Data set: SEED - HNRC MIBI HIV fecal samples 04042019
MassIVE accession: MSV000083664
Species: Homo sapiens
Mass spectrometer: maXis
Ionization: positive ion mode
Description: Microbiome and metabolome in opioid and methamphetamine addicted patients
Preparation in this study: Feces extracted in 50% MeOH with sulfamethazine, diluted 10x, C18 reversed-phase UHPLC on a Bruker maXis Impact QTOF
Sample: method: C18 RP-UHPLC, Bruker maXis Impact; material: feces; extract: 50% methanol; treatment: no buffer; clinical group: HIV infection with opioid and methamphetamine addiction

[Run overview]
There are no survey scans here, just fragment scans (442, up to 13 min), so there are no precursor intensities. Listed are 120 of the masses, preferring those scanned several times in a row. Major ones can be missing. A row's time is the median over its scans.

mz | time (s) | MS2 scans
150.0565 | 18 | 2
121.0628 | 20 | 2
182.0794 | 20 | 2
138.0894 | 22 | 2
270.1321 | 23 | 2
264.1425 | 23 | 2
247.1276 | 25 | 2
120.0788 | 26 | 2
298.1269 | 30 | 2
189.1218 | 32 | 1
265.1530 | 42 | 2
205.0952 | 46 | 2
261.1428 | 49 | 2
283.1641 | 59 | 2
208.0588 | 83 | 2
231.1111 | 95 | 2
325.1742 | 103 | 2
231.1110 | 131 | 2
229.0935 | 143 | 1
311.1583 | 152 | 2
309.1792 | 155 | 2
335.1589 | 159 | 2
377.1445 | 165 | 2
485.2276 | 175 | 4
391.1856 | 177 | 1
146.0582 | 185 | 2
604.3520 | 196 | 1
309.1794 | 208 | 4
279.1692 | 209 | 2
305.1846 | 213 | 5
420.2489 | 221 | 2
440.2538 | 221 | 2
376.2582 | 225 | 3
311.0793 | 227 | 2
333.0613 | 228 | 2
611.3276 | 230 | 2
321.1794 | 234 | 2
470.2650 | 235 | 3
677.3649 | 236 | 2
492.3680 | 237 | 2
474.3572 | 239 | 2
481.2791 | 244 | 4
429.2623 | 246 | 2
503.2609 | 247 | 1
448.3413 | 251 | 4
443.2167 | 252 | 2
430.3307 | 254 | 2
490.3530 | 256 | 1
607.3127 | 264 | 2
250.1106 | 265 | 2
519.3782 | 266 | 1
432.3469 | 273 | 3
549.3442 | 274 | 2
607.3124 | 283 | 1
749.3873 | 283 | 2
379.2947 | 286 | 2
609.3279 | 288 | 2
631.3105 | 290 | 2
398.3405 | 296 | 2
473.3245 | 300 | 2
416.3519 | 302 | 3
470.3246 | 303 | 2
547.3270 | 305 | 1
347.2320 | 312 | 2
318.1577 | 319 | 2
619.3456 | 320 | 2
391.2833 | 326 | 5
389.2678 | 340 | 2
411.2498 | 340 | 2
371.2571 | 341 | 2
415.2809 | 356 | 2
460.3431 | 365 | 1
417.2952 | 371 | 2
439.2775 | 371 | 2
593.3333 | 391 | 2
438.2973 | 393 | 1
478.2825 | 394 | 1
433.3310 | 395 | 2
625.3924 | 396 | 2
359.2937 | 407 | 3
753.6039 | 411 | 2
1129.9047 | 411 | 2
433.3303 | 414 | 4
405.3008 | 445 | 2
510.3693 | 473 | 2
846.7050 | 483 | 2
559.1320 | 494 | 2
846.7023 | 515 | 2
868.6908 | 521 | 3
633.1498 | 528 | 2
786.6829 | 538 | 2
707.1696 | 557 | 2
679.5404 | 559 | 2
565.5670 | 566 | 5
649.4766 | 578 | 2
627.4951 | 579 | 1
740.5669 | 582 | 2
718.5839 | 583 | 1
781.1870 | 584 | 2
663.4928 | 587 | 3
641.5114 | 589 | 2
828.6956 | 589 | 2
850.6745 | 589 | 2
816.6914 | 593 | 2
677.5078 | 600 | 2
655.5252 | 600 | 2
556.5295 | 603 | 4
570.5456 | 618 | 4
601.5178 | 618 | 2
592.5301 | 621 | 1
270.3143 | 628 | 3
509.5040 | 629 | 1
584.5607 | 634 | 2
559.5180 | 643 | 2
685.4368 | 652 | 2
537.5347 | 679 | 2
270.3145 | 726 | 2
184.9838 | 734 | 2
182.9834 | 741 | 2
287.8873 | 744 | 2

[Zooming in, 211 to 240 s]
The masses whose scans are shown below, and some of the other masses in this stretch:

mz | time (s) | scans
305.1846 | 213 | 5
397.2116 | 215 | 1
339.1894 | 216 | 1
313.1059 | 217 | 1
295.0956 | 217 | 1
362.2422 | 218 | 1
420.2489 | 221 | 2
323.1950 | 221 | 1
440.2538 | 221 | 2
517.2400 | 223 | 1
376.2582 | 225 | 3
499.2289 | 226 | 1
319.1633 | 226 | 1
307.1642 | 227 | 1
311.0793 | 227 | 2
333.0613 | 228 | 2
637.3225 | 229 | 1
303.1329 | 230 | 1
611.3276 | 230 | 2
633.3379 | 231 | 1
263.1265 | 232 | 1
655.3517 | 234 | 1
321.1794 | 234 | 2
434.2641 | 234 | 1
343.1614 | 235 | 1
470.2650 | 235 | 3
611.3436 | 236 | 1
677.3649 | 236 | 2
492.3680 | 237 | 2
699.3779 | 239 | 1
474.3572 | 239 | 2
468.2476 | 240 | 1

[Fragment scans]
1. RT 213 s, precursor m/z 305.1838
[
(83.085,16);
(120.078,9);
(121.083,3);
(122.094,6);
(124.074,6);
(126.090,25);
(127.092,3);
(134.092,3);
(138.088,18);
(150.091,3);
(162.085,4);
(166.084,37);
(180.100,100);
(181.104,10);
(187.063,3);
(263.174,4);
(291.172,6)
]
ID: Composition C17H25N2O3+; not identified further. Estimated probability 0.98.
Peaks:
  83.085: C6H11+
  120.078: C8H10N+
  122.094: C8H12N+
  124.074: C7H10NO+
  126.090: C7H12NO+
  138.088: C8H12NO+
  166.084: C9H12NO2+
  180.100: C10H14NO2+

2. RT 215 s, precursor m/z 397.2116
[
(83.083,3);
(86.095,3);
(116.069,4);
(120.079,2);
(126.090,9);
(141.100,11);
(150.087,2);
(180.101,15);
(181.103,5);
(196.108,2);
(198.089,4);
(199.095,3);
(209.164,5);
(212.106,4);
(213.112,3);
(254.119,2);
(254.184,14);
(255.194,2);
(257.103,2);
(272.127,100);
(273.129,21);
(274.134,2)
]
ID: Composition C23H29N2O4+; not identified further. Estimated probability 0.97.
Peaks:
  126.090: C7H12NO+
  141.100: C7H13N2O+
  180.101: C10H14NO2+
  209.164: C12H21N2O+
  272.127: C16H18NO3+

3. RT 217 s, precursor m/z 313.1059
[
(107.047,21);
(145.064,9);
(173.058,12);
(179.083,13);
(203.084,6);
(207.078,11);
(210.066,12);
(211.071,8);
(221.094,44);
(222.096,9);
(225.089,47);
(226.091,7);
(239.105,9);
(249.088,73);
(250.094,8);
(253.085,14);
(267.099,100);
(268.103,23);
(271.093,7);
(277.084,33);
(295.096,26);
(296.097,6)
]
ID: Likely formula C18H16O5 ([M+H]+, ion C18H17O5+). Estimated probability 0.90.
Peaks:
  107.047: C7H7O+
  145.064: C10H9O+
  173.058: C11H9O2+
  179.083: C14H11+
  203.084: C16H11+
  207.078: C15H11O+
  211.071: C14H11O2+
  221.094: C16H13O+
  225.089: C15H13O2+
  239.105: C16H15O2+
  249.088: C17H13O2+
  253.085: C16H13O3+
  267.099: C17H15O3+
  271.093: C16H15O4+
  277.084: C18H13O3+
  295.096: C18H15O4+

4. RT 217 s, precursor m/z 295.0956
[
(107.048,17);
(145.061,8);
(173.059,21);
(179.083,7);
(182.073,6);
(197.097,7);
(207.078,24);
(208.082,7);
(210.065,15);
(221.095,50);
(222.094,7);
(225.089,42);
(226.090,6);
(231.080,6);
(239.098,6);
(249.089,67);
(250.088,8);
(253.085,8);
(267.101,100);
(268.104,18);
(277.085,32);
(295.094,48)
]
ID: Appears at about the same time as scan 3, and together they fit one molecule, C18H16O5, as [M+H]+ there and [M+H-H2O]+ here. The ion is then C18H15O4+.
Peaks:
  107.048: C7H7O+
  173.059: C11H9O2+
  179.083: C14H11+
  207.078: C15H11O+
  221.095: C16H13O+
  225.089: C15H13O2+
  231.080: C17H11O+
  249.089: C17H13O2+
  253.085: C16H13O3+
  267.101: C17H15O3+
  277.085: C18H13O3+
  295.094: C18H15O4+ (precursor)

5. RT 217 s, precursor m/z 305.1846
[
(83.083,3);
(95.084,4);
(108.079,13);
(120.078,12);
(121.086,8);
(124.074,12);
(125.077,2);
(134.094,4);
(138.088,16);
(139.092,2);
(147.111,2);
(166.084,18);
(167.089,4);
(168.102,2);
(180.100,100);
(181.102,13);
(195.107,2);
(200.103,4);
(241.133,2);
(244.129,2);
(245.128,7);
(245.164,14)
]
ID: Composition C17H25N2O3+; not identified further. Estimated probability 0.98.
Peaks:
  108.079: C7H10N+
  120.078: C8H10N+
  121.086: C5H13O3+
  124.074: C7H10NO+
  134.094: C9H12N+
  138.088: C8H12NO+
  166.084: C9H12NO2+
  180.100: C10H14NO2+
  245.128: C14H17N2O2+
  245.164: C15H21N2O+

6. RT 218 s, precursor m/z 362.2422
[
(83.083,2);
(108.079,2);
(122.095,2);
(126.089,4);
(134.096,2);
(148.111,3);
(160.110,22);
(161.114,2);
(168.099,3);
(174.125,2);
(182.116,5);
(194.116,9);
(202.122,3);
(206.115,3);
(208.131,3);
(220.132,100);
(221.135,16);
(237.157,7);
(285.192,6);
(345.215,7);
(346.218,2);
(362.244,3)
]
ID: Likely formula C20H31N3O3 ([M+H]+, ion C20H32N3O3+). This scan alone may not settle the call. Estimated probability 0.71.
Peaks:
  126.089: C7H12NO+
  160.110: C11H14N+
  182.116: C10H16NO2+
  194.116: C11H16NO2+
  220.132: C13H18NO2+
  237.157: C13H21N2O2+
  285.192: C18H25N2O+
  345.215: C20H29N2O3+
  362.244: C20H32N3O3+ (precursor)

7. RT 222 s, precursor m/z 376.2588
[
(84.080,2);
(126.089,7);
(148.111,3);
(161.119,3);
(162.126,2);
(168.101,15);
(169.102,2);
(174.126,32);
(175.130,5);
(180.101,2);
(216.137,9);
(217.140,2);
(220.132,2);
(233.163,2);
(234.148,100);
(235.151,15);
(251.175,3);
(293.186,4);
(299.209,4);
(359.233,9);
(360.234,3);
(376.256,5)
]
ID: Likely formula C21H33N3O3 ([M+H]+, ion C21H34N3O3+). Estimated probability 0.93.
Peaks:
  126.089: C7H12NO+
  168.101: C9H14NO2+
  174.126: C12H16N+
  216.137: C14H18NO+
  234.148: C14H20NO2+
  376.256: C21H34N3O3+ (precursor)

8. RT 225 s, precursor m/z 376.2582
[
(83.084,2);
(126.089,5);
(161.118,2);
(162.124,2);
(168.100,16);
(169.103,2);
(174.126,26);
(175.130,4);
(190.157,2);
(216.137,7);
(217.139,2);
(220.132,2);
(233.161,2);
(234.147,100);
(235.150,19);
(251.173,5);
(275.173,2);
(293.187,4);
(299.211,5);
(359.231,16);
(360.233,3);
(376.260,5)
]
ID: Likely formula C21H33N3O3 ([M+H]+, ion C21H34N3O3+). Estimated probability 0.93.
Peaks:
  126.089: C7H12NO+
  168.100: C9H14NO2+
  174.126: C12H16N+
  216.137: C14H18NO+
  234.147: C14H20NO2+
  251.173: C14H23N2O2+
  299.211: C19H27N2O+
  359.231: C21H31N2O3+
  376.260: C21H34N3O3+ (precursor)

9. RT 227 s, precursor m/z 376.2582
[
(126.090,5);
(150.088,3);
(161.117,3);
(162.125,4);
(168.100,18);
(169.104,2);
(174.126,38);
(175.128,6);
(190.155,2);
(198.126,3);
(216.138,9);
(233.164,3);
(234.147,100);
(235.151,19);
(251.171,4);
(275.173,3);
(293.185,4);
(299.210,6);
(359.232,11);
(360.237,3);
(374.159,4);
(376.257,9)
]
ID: Likely formula C21H33N3O3 ([M+H]+, ion C21H34N3O3+). Estimated probability 0.92.
Peaks:
  126.090: C7H12NO+
  168.100: C9H14NO2+
  174.126: C12H16N+
  216.138: C14H18NO+
  234.147: C14H20NO2+
  251.171: C14H23N2O2+
  299.210: C19H27N2O+
  359.232: C21H31N2O3+
  376.257: C21H34N3O3+ (precursor)

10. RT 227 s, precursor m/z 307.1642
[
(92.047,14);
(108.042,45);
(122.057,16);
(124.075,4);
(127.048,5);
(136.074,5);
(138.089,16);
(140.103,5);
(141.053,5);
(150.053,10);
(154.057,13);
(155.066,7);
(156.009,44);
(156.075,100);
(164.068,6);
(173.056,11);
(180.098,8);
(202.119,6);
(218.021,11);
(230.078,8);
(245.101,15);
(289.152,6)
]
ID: Composition C16H23N2O4+; not identified further. This scan alone may not settle the call.

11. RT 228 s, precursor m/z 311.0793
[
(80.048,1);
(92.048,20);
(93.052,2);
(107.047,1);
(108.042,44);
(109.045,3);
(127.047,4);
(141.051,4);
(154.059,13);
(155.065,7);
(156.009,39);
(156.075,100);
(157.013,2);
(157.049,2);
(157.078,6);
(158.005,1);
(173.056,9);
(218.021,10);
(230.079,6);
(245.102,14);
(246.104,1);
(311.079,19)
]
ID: [M+H]+ of C12H14N4O4S, probably Sulfadimethoxine, COc1cc(NS(=O)(=O)c2ccc(N)cc2)nc(OC)n1. Estimated probability 0.79. Likely class: Benzene and substituted derivatives.
Peaks:
  92.048: C6H6N+
  108.042: C6H6NO+
  154.059: C6H8N3O2+
  156.009: C6H6NO2S+
  156.075: C6H10N3O2+
  218.021: C6H8N3O4S+
  245.102: C12H13N4O2+
  311.079: C12H15N4O4S+ (precursor)
Structure candidates for C12H14N4O4S [M+H]+, most likely first:
  79% Sulfadimethoxine, COc1cc(NS(=O)(=O)c2ccc(N)cc2)nc(OC)n1
  9% sulphamoprine, COc1cc(OC)nc(NS(=O)(=O)c2ccc(N)cc2)n1
  5% Sulfadoxine, COc1ncnc(NS(=O)(=O)c2ccc(N)cc2)c1OC
  7% other

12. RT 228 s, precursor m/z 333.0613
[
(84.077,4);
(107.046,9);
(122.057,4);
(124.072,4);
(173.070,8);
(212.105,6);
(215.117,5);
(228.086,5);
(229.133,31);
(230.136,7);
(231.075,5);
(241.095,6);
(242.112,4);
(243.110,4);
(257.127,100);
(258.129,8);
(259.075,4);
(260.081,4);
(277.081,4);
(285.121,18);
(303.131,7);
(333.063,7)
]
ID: Elutes with scan 11, and together they fit one molecule, C12H14N4O4S, as [M+H]+ there and [M+Na]+ here. The ion is then C12H14N4NaO4S+.

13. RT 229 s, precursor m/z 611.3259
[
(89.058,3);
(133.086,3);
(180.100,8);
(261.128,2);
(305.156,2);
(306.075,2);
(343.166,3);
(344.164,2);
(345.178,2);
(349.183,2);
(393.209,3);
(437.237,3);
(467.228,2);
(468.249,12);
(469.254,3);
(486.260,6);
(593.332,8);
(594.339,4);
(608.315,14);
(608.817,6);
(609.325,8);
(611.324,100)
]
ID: By mass alone: 89.058 C4H9O2+. Often a marker: 89.058 (polyethylene glycol unit); isomers are possible.

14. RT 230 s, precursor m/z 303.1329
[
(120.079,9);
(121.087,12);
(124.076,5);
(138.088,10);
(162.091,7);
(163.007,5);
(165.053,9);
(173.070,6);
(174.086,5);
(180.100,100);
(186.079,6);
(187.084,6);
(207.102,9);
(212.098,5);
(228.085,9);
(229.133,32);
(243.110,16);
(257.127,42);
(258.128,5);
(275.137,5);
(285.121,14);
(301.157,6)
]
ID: Likely formula C16H18N2O4 ([M+H]+, ion C16H19N2O4+). Estimated probability 0.93.
Peaks:
  120.079: C8H10N+
  124.076: C7H10NO+
  162.091: C10H12NO+
  165.053: C9H9O3+
  173.070: C10H9N2O+
  180.100: C10H14NO2+
  187.084: C11H11N2O+
  229.133: C14H17N2O+
  243.110: C14H15N2O2+
  257.127: C15H17N2O2+
  275.137: C15H19N2O3+
  285.121: C16H17N2O3+

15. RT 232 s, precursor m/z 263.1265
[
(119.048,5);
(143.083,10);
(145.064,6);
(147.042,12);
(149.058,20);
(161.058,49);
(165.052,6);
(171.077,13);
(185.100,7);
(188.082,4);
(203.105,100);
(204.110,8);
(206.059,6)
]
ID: Composition C15H19O4+; not identified further. Estimated probability 1.00.
Peaks:
  119.048: C8H7O+
  143.083: C11H11+
  145.064: C10H9O+
  147.042: C9H7O2+
  149.058: C9H9O2+
  161.058: C10H9O2+
  165.052: C9H9O3+
  171.077: C12H11O+
  203.105: C13H15O2+

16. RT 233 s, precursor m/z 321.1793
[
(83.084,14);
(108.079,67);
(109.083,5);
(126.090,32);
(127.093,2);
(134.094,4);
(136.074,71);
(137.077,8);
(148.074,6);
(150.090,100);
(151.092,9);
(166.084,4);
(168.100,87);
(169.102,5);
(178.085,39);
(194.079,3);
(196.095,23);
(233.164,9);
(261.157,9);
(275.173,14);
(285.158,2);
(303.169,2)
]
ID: Likely formula C17H24N2O4 ([M+H]+, ion C17H25N2O4+). Estimated probability 0.91.
Peaks:
  83.084: C6H11+
  108.079: C7H10N+
  126.090: C7H12NO+
  134.094: C9H12N+
  136.074: C8H10NO+
  148.074: C9H10NO+
  150.090: C9H12NO+
  168.100: C9H14NO2+
  178.085: C10H12NO2+
  196.095: C10H14NO3+
  233.164: C14H21N2O+
  261.157: C15H21N2O2+
  275.173: C16H23N2O2+

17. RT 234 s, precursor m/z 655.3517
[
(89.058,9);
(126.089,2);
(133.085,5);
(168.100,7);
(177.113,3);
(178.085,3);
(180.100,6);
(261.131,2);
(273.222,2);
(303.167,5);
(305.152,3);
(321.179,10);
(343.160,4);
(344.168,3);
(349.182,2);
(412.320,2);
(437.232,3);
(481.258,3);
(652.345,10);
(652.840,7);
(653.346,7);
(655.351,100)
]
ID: By mass alone: 89.058 C4H9O2+. Often a marker: 89.058 (polyethylene glycol unit); isomers are possible.

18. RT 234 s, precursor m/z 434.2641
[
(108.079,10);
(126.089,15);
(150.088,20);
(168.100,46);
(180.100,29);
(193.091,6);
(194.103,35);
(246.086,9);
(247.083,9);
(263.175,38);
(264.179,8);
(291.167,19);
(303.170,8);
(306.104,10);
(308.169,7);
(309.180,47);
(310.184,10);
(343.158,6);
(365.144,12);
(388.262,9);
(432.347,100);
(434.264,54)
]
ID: Composition C23H36N3O5+; not identified further. Estimated probability 0.94.
Peaks:
  108.079: C7H10N+
  126.089: C7H12NO+
  150.088: C9H12NO+
  168.100: C9H14NO2+
  180.100: C10H14NO2+
  246.086: C12H12N3O3+
  291.167: C16H23N2O3+
  303.170: C22H23O+
  306.104: C14H16N3O5+
  434.264: C23H36N3O5+ (precursor)

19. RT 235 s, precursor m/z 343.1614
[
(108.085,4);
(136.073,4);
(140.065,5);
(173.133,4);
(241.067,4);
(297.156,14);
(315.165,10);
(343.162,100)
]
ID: Comes out with scan 16, and together they fit one molecule, C17H24N2O4, as [M+H]+ there and [M+Na]+ here. The ion is then C17H24N2NaO4+.
Peaks:
  140.065: C5H11NNaO2+
  297.156: C16H22N2NaO2+
  315.165: C16H24N2NaO3+
  343.162: C17H24N2NaO4+ (precursor)

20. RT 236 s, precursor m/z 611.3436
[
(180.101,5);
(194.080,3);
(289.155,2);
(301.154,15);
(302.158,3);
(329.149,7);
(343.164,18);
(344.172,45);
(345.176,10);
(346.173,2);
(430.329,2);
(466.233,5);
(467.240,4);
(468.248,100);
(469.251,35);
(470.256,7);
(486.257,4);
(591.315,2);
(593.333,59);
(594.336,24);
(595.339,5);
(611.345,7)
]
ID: Tentative composition C33H47N4O7+. This ion alone may not settle the call. Estimated probability 0.59.
Peaks:
  180.101: C10H14NO2+
  344.172: C22H22N3O+
  593.333: C33H45N4O6+
  611.345: C33H47N4O7+ (precursor)

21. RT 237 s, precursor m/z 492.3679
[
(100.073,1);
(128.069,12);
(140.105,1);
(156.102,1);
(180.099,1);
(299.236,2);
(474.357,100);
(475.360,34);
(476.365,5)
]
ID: Likely formula C29H49NO5 ([M+H]+, ion C29H50NO5+). Estimated probability 0.91.
Peaks:
  128.069: C6H10NO2+
  474.357: C29H48NO4+

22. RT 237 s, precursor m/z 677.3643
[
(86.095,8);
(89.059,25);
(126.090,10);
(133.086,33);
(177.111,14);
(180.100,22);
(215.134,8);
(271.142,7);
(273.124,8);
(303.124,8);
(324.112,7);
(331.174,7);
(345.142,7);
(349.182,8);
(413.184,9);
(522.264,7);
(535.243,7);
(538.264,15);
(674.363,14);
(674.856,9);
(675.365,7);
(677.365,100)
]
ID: By mass alone: 89.059 C4H9O2+, 86.095 C5H12N+. Often a marker: 89.059 (polyethylene glycol unit), 86.095 (leucine or isoleucine immonium); isomers are possible.

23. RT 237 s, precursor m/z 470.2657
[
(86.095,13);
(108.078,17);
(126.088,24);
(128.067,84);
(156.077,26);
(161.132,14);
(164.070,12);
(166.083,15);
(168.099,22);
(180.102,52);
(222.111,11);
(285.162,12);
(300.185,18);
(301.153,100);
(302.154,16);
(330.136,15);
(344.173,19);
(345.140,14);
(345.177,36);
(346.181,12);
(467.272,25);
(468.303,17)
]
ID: By mass alone: 86.095 C5H12N+.

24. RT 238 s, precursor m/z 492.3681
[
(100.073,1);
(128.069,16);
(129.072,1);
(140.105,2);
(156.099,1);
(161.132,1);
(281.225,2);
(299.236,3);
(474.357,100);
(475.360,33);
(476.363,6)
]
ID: Likely formula C29H49NO5 ([M+H]+, ion C29H50NO5+). Estimated probability 0.91. Likely class: Steroids and steroid derivatives.
Peaks:
  128.069: C6H10NO2+
  474.357: C29H48NO4+

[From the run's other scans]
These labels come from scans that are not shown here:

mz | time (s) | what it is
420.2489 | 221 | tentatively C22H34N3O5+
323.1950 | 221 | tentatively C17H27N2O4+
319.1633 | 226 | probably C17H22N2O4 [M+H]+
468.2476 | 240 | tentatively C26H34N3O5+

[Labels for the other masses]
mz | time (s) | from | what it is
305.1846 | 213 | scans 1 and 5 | C17H25N2O3+
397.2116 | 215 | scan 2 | C23H29N2O4+
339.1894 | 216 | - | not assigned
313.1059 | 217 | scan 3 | probably C18H16O5 [M+H]+
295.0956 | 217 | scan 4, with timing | probably [M+H-H2O]+ of the molecule that gives 313.1059 (C18H16O5)
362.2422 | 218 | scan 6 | probably C20H31N3O3 [M+H]+
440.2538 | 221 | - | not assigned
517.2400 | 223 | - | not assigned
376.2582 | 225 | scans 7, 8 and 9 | probably C21H33N3O3 [M+H]+
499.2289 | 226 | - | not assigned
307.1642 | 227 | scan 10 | probably C16H23N2O4+
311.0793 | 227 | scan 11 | likely Sulfadimethoxine, C12H14N4O4S [M+H]+, often an added standard
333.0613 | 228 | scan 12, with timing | probably [M+Na]+ of the molecule that gives 311.0793 (likely Sulfadimethoxine), often an added standard
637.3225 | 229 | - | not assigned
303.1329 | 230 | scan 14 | probably C16H18N2O4 [M+H]+
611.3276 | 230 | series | probably a PEG-type polymer or detergent, in a series with steps of C2H4O
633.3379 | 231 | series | probably a PEG-type polymer or detergent, in a series with steps of C2H4O
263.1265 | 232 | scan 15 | C15H19O4+
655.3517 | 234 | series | probably a PEG-type polymer or detergent, in a series with steps of C2H4O
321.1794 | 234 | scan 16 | probably C17H24N2O4 [M+H]+
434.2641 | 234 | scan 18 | C23H36N3O5+
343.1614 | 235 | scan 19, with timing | probably [M+Na]+ of the molecule that gives 321.1794 (C17H24N2O4)
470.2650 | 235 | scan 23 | not assigned
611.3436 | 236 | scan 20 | tentatively C33H47N4O7+
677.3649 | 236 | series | probably a PEG-type polymer or detergent, in a series with steps of C2H4O
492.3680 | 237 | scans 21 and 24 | probably C29H49NO5 [M+H]+
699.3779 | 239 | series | probably a PEG-type polymer or detergent, in a series with steps of C2H4O
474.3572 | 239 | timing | probably [M+H-H2O]+ of the molecule that gives 492.3680 (C29H49NO5)

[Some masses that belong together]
- At 217 s, 2 masses probably come from one molecule, C18H16O5: 313.1059 [M+H]+ and 295.0956 [M+H-H2O]+.
- At 227 s, 2 masses probably come from one molecule, likely Sulfadimethoxine (C12H14N4O4S), often an added standard: 311.0793 [M+H]+ and 333.0613 [M+Na]+.
- At 234 s, 2 masses probably come from one molecule, C17H24N2O4: 321.1794 [M+H]+ and 343.1614 [M+Na]+.
- At 237 s, 2 masses probably come from one molecule, C29H49NO5: 492.3680 [M+H]+ and 474.3572 [M+H-H2O]+.